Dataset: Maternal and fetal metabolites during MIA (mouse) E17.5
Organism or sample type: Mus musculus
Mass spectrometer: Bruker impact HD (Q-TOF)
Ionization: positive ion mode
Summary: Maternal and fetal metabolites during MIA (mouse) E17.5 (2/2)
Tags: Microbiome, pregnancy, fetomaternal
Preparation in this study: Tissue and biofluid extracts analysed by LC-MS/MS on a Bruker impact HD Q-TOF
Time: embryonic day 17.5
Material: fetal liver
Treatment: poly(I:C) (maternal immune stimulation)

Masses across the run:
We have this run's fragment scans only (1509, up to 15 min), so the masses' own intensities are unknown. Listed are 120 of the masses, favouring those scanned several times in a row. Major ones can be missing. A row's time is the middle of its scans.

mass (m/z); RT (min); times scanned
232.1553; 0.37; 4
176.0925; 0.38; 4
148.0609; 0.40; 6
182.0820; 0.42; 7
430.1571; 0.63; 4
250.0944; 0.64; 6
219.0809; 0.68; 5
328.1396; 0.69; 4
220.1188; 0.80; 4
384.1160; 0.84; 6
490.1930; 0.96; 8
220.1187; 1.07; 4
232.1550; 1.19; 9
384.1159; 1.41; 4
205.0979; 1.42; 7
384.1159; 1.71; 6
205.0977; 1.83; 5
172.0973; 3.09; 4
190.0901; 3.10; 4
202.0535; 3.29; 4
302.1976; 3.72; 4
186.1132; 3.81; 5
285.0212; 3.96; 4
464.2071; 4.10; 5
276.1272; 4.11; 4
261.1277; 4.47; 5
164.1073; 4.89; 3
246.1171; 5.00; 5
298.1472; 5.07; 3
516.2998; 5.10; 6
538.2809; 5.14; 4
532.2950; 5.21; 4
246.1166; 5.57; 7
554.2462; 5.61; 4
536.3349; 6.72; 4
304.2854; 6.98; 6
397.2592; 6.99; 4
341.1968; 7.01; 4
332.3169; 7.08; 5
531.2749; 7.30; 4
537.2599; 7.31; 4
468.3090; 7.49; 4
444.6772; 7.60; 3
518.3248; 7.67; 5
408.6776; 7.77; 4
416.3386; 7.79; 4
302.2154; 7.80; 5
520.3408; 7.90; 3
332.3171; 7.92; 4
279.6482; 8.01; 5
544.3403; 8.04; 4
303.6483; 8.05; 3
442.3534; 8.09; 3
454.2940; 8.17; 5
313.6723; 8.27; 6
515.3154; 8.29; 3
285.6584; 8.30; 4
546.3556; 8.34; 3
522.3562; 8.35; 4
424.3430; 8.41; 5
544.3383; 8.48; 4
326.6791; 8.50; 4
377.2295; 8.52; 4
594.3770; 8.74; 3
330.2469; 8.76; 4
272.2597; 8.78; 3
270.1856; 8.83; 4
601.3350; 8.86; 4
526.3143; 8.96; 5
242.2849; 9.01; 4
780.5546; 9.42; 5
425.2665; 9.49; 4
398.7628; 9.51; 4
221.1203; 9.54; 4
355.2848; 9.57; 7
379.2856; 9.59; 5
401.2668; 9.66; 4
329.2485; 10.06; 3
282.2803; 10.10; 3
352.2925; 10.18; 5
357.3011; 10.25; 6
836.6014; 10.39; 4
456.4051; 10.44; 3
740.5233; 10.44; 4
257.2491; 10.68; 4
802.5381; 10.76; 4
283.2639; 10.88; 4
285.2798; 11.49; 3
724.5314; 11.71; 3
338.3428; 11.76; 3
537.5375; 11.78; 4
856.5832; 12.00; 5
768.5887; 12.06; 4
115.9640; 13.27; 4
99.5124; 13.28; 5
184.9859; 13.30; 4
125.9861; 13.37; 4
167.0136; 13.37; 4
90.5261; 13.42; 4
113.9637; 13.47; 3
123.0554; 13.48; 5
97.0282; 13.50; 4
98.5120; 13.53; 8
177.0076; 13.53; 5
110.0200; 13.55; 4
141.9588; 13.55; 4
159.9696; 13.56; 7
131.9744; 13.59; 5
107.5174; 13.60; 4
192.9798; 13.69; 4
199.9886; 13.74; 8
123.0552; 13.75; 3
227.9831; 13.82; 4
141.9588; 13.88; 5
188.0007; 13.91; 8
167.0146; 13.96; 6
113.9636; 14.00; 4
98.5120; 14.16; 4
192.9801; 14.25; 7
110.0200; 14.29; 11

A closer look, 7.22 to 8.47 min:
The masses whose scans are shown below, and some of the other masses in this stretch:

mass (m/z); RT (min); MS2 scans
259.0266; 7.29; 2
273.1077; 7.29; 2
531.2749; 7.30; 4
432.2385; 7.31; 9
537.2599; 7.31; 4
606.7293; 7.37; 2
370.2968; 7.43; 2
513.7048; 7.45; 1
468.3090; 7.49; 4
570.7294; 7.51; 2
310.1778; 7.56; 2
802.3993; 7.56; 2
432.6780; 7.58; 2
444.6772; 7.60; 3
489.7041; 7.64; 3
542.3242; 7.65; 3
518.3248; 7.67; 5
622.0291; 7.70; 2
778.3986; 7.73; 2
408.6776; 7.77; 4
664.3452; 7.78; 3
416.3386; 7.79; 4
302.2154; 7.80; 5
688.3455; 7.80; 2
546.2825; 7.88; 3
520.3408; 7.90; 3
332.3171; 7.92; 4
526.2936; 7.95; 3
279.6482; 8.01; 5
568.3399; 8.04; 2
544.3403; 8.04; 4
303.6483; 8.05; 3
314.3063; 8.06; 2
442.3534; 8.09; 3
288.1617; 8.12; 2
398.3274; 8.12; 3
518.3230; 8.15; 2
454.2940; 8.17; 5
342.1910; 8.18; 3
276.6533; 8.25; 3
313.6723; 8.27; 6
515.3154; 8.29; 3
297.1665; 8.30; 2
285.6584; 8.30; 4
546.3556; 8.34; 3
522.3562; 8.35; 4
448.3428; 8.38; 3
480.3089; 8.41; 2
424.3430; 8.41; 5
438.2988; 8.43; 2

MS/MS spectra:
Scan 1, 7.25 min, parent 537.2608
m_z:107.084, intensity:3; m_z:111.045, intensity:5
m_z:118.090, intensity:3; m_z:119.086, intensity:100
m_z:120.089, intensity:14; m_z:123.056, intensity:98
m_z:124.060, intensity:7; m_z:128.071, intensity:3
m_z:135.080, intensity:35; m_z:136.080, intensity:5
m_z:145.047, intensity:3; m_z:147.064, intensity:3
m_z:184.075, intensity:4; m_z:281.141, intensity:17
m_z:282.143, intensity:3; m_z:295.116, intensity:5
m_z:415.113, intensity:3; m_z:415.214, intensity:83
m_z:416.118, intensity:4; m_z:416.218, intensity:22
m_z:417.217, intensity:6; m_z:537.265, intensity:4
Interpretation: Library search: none. No formula scored well. Small ions: 119.086 C9H11+, 111.045 C6H7O2+.

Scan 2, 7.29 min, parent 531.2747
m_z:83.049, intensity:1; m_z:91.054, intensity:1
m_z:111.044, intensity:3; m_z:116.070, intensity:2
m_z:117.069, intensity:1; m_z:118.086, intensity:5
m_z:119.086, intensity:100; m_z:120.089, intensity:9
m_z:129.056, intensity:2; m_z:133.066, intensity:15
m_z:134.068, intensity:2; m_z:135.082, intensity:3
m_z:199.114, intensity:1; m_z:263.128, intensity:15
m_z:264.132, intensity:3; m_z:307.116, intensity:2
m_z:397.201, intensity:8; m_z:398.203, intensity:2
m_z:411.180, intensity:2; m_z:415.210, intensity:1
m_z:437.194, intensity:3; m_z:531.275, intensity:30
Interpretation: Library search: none. No formula scored well. Small ions: 119.086 C9H11+, 118.086 C5H12NO2+.

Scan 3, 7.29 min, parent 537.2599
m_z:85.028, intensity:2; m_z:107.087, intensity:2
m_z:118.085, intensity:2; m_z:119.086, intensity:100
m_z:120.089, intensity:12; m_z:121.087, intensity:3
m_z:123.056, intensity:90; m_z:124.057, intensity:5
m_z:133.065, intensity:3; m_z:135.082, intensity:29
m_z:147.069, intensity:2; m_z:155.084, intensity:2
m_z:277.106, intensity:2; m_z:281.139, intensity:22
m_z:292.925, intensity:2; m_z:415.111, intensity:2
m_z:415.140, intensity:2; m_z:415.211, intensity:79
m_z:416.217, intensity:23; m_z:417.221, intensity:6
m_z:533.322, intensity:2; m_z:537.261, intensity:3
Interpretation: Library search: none. Formula candidates: C30H37N2O7+ 0.09. Small ions: 135.082 C9H11O+, 119.086 C9H11+.

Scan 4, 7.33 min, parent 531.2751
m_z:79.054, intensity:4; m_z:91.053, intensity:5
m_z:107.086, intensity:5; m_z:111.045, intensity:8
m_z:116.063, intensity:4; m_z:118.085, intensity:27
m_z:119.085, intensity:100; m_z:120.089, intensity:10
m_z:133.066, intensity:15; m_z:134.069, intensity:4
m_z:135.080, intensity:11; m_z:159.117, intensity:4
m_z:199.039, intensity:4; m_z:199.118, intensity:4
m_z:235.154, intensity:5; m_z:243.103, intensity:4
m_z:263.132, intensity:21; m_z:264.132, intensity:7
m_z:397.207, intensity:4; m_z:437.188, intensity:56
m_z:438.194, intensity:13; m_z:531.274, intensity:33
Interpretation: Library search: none. No formula scored well. Small ions: 119.085 C9H11+, 118.085 C5H12NO2+, 111.045 C6H7O2+.

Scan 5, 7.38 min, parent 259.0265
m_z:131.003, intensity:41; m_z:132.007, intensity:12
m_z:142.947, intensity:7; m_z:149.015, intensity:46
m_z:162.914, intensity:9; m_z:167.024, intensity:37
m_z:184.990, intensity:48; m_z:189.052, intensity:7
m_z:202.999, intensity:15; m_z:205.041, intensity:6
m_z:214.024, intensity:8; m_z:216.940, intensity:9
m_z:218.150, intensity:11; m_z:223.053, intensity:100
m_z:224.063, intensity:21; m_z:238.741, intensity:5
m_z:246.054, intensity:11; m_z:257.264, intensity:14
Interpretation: Reads as metal adduct ion. Estimated probability 0.63.

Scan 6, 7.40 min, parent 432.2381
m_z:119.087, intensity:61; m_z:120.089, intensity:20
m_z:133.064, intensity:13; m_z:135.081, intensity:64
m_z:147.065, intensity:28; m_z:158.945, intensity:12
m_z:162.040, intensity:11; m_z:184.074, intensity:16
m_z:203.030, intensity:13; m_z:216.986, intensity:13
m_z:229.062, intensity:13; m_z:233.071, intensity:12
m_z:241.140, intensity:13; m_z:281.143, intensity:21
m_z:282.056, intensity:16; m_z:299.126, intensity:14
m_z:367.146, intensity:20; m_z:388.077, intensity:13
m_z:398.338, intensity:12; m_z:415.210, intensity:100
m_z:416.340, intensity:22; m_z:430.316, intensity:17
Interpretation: Ion formula probably C24H34NO6+. Estimated probability 0.56.
Peak formulas, by exact mass: m/z 119.087 C9H11+ | m/z 133.064 C9H9O+ | m/z 135.081 C9H11O+ | m/z 147.065 C6H11O4+ | m/z 162.040 C5H8NO5+ | m/z 299.126 C18H19O4+ | m/z 415.210 C24H31O6+ (NH3 lost)

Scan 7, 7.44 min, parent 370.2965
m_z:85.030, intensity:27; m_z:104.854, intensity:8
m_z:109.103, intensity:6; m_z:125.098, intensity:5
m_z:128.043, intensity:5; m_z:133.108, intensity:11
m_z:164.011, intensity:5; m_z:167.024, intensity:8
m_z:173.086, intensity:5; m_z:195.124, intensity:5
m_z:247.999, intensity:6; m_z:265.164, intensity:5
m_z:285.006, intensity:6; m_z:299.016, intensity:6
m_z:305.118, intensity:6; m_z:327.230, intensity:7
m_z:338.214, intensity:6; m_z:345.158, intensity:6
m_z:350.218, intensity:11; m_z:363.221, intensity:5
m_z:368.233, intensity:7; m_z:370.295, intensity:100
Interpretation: Ion formula probably C21H40NO4+.

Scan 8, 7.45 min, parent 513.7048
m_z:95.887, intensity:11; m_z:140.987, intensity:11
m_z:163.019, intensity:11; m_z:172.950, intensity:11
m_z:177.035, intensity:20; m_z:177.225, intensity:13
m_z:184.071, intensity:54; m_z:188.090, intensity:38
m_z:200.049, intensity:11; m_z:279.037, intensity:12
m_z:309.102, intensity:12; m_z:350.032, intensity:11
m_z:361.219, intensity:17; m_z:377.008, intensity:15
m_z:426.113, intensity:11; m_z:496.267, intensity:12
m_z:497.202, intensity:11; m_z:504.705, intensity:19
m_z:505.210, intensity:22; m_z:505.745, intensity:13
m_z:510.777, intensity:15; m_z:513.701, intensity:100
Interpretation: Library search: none. No formula scored well.

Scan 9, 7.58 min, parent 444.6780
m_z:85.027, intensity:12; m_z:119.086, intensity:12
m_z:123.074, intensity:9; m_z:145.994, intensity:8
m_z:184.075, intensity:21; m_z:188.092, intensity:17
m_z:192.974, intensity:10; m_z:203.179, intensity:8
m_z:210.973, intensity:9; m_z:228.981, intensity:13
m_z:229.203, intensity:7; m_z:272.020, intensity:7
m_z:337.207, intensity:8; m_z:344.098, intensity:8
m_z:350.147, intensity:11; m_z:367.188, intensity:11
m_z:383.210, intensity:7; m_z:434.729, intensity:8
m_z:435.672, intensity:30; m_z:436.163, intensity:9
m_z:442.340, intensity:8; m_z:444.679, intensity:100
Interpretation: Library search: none. No formula scored well. Small ions: 119.086 C9H11+.

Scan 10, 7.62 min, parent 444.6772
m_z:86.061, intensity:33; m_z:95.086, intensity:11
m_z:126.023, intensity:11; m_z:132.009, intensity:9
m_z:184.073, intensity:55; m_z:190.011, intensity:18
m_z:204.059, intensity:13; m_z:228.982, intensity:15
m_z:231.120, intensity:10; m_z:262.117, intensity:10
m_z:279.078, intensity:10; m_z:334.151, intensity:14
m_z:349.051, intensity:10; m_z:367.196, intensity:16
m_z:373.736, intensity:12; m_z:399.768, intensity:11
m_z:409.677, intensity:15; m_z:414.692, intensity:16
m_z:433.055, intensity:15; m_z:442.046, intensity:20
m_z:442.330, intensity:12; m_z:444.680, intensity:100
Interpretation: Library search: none. No formula scored well. Small ions: 95.086 C7H11+, 86.061 C4H8NO+.

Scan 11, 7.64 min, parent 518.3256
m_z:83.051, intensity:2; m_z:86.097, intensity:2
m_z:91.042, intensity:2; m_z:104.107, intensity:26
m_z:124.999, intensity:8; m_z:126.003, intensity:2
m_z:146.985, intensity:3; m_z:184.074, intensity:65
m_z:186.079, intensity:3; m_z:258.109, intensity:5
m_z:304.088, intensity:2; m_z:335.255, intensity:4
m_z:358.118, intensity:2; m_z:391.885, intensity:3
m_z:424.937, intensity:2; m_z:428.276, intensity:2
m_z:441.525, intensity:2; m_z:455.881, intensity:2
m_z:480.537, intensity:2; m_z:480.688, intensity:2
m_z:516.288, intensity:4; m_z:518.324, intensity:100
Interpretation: Probably LPC 18:3, C26H48NO7P, as [M+H]+. Estimated probability 0.74.
Peak formulas, by exact mass: m/z 104.107 C5H14NO+ | m/z 124.999 C2H6O4P+ | m/z 184.074 C5H15NO4P+ | m/z 258.109 C8H21NO6P+ | m/z 335.255 C21H35O3+ | m/z 518.324 precursor

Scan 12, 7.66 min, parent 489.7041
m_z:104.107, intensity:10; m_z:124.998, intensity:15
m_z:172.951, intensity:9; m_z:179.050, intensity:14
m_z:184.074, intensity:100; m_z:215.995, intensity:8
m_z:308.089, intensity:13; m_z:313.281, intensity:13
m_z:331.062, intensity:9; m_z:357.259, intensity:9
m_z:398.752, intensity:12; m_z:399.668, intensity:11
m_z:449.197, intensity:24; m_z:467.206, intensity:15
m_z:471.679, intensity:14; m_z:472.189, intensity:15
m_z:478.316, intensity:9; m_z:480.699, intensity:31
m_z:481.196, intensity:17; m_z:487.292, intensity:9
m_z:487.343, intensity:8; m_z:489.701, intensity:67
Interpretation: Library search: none. No formula scored well. Small ions: 104.107 C5H14NO+.

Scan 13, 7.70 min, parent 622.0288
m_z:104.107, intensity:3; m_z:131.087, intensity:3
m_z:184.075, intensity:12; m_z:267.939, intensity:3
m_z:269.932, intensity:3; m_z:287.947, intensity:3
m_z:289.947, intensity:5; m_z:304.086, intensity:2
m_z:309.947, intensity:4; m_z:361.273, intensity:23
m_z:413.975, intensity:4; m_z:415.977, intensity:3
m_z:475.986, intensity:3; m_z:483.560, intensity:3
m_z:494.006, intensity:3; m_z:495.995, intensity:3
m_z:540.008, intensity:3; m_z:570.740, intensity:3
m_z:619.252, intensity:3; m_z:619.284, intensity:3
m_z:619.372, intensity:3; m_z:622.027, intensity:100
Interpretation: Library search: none. No formula scored well. Small ions: 131.087 C10H11+, 104.107 C5H14NO+.

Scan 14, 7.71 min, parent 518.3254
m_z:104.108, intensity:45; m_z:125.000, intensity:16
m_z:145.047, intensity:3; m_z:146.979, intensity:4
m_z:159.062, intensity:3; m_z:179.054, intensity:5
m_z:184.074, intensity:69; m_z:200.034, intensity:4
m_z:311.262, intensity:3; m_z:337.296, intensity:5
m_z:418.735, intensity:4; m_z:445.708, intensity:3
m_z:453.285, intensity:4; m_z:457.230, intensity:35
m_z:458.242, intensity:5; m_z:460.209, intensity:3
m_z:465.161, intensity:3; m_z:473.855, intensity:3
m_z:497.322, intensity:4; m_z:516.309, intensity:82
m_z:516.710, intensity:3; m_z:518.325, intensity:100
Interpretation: Ion C26H49NO7P+, likely [M+H]+ of C26H48NO7P; structure open. Estimated probability 0.75.
Peak formulas, by exact mass: m/z 104.108 C5H14NO+ | m/z 125.000 C2H6O4P+ | m/z 184.074 C5H15NO4P+ | m/z 200.034 C11H6NO3+ | m/z 518.325 precursor

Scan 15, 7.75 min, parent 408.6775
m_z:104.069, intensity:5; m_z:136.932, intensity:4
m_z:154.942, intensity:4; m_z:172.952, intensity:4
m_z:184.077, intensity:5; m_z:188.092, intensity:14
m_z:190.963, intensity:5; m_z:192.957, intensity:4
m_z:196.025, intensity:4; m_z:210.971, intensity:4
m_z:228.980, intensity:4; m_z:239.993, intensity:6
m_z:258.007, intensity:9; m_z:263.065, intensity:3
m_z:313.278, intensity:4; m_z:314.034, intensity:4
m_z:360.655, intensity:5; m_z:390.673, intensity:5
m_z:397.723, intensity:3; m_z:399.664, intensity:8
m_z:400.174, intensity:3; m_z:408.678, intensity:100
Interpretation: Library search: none. No formula scored well. Small ions: 104.069 C4H10NO2+.

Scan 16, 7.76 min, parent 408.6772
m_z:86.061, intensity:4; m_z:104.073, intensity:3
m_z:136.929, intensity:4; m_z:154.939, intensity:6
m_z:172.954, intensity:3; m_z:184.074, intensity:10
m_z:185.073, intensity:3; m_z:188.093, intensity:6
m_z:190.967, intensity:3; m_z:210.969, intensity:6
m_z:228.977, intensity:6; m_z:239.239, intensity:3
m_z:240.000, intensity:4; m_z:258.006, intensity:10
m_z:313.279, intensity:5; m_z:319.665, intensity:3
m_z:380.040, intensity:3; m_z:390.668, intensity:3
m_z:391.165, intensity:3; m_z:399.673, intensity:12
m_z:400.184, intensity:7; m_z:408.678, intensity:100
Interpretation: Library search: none. No formula scored well. Losses from the precursor: H2O to 390.668. Small ions: 86.061 C4H8NO+.

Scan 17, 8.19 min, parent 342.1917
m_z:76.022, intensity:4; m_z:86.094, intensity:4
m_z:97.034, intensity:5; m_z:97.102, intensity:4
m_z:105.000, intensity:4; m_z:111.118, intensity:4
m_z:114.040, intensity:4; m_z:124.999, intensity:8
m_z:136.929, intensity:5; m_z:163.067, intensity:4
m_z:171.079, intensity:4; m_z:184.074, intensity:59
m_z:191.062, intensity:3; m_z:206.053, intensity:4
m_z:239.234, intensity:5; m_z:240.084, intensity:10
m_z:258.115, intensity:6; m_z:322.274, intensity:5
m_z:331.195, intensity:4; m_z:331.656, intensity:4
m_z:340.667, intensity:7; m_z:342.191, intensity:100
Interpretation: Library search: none. No formula scored well. Small ions: 111.118 C8H15+, 97.102 C7H13+.

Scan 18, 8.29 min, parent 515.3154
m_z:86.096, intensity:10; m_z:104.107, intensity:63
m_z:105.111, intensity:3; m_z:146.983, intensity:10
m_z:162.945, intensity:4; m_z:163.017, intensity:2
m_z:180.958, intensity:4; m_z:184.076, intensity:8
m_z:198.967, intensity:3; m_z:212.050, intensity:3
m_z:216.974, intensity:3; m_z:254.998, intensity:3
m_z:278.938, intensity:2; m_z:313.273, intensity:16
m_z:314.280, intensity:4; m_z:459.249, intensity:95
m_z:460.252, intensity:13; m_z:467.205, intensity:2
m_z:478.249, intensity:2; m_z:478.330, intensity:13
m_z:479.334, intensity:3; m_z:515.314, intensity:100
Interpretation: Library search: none. No formula scored well. Losses from the precursor: C4H8 to 459.249. Small ions: 104.107 C5H14NO+, 86.096 C5H12N+.

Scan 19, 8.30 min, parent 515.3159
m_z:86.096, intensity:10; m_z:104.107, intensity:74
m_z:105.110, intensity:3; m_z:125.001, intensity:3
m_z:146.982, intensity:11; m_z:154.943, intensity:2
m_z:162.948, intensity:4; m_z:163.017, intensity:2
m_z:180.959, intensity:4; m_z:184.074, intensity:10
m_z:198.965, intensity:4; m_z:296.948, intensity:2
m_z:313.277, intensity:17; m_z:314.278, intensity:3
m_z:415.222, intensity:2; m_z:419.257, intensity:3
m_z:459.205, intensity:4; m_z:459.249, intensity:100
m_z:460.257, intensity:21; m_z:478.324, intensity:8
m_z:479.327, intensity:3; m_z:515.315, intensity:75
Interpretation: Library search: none. No formula scored well. Small ions: 104.107 C5H14NO+, 86.096 C5H12N+.

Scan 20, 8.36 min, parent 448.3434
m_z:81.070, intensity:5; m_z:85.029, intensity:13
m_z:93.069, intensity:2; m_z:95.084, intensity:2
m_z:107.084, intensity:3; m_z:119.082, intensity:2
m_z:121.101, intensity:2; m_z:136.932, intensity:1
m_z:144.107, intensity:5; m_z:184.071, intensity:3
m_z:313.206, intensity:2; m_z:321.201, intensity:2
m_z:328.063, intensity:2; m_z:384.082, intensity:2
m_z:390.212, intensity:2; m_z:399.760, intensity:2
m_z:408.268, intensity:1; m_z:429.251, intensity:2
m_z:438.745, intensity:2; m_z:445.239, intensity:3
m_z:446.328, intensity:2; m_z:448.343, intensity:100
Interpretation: Ion formula probably C27H46NO4+.

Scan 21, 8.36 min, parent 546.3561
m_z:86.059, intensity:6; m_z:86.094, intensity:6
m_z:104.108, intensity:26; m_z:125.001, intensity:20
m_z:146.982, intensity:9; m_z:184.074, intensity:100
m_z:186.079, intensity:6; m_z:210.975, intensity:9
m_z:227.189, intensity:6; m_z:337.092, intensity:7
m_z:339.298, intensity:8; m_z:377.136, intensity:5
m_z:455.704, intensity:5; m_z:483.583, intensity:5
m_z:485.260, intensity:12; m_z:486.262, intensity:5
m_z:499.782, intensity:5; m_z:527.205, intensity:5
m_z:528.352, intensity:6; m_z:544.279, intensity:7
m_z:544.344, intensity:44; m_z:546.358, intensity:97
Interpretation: A weak lead: LPC 20:3, C28H52NO7P, [M+H]+. Estimated probability 0.58.
Peak formulas, by exact mass: m/z 104.108 C5H14NO+ | m/z 125.001 C2H6O4P+ | m/z 184.074 C5H15NO4P+ | m/z 546.358 precursor

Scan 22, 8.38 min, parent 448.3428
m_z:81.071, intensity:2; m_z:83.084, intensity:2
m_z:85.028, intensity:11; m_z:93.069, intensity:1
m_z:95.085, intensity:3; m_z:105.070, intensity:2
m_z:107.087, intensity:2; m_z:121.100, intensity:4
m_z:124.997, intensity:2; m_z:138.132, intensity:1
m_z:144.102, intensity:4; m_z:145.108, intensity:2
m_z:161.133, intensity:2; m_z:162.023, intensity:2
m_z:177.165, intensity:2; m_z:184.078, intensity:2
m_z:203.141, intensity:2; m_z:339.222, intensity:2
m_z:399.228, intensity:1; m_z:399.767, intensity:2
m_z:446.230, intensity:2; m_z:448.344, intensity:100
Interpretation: Ion formula probably C27H46NO4+. Estimated probability 0.79.
Peak formulas, by exact mass: m/z 81.071 C6H9+ | m/z 85.028 C4H5O2+ | m/z 93.069 C7H9+ | m/z 95.085 C7H11+ | m/z 105.070 C8H9+ | m/z 107.087 C8H11+ | m/z 121.100 C9H13+ | m/z 144.102 C7H14NO2+ | m/z 161.133 C12H17+ | m/z 177.165 C13H21+ | m/z 203.141 C14H19O+ | m/z 448.344 precursor

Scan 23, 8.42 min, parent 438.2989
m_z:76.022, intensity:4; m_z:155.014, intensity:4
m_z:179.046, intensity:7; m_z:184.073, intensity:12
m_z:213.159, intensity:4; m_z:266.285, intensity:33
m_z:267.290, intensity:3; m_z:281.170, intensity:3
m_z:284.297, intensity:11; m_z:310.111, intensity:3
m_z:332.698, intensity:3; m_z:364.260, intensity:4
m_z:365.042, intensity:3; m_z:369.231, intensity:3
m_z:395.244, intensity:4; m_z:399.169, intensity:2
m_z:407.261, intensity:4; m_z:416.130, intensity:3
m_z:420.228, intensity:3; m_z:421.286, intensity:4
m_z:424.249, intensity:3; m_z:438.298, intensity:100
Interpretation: Ion formula probably C21H45NO6P+. Estimated probability 0.89.
Peak formulas, by exact mass: m/z 179.046 C6H12O4P+ | m/z 184.073 C5H15NO4P+ | m/z 266.285 C18H36N+ | m/z 284.297 C18H38NO+ | m/z 364.260 C18H39NO4P+ (C3H6O2 lost) | m/z 438.298 precursor

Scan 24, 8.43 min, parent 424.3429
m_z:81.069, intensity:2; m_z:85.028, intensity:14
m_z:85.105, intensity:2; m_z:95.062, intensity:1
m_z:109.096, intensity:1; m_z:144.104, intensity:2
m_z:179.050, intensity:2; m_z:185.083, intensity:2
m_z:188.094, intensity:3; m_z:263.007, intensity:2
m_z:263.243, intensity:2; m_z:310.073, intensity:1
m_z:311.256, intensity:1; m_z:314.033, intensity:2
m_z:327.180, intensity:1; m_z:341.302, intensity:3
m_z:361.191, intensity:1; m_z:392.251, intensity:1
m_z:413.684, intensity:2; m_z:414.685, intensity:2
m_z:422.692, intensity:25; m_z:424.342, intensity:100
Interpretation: Ion formula probably C25H46NO4+.

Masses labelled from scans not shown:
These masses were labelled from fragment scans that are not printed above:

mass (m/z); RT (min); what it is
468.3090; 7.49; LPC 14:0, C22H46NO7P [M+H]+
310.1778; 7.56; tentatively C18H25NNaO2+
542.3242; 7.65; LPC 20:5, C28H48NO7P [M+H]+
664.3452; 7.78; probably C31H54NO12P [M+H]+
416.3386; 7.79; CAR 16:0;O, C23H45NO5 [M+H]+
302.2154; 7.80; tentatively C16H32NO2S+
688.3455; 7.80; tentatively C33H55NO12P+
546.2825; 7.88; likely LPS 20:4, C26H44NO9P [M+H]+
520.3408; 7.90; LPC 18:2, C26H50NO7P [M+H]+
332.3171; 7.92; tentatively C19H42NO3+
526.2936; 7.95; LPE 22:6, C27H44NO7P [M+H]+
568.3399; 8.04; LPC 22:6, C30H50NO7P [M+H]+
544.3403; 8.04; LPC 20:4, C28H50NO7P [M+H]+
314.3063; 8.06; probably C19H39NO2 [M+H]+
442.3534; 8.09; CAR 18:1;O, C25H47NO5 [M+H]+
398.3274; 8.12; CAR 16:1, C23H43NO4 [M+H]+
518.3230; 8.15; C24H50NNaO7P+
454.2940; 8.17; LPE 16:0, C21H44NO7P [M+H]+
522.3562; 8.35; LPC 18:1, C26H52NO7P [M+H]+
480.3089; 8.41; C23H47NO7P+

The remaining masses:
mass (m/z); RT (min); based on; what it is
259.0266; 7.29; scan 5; probably a metal adduct ion
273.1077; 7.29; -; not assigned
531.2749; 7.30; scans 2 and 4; not assigned
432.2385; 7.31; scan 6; tentatively C24H34NO6+
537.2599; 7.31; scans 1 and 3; not assigned
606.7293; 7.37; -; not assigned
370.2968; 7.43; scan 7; tentatively C21H40NO4+
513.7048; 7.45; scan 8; not assigned
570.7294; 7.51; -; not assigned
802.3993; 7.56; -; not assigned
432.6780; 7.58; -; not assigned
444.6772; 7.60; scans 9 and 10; not assigned
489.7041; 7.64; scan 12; not assigned
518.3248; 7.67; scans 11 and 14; likely LPC 18:3, C26H48NO7P [M+H]+
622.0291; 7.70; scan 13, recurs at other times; not assigned (perhaps background, or a peak's tail)
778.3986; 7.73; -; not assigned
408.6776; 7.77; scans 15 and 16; not assigned
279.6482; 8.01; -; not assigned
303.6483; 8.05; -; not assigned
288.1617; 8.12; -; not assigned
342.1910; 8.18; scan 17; not assigned
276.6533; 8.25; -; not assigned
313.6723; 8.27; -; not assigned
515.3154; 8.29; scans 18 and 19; not assigned
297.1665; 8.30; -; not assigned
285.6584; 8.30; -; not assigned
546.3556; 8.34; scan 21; tentatively LPC 20:3, C28H52NO7P [M+H]+
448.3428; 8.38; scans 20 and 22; tentatively C27H46NO4+
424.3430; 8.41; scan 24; tentatively C25H46NO4+
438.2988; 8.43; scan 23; tentatively C21H45NO6P+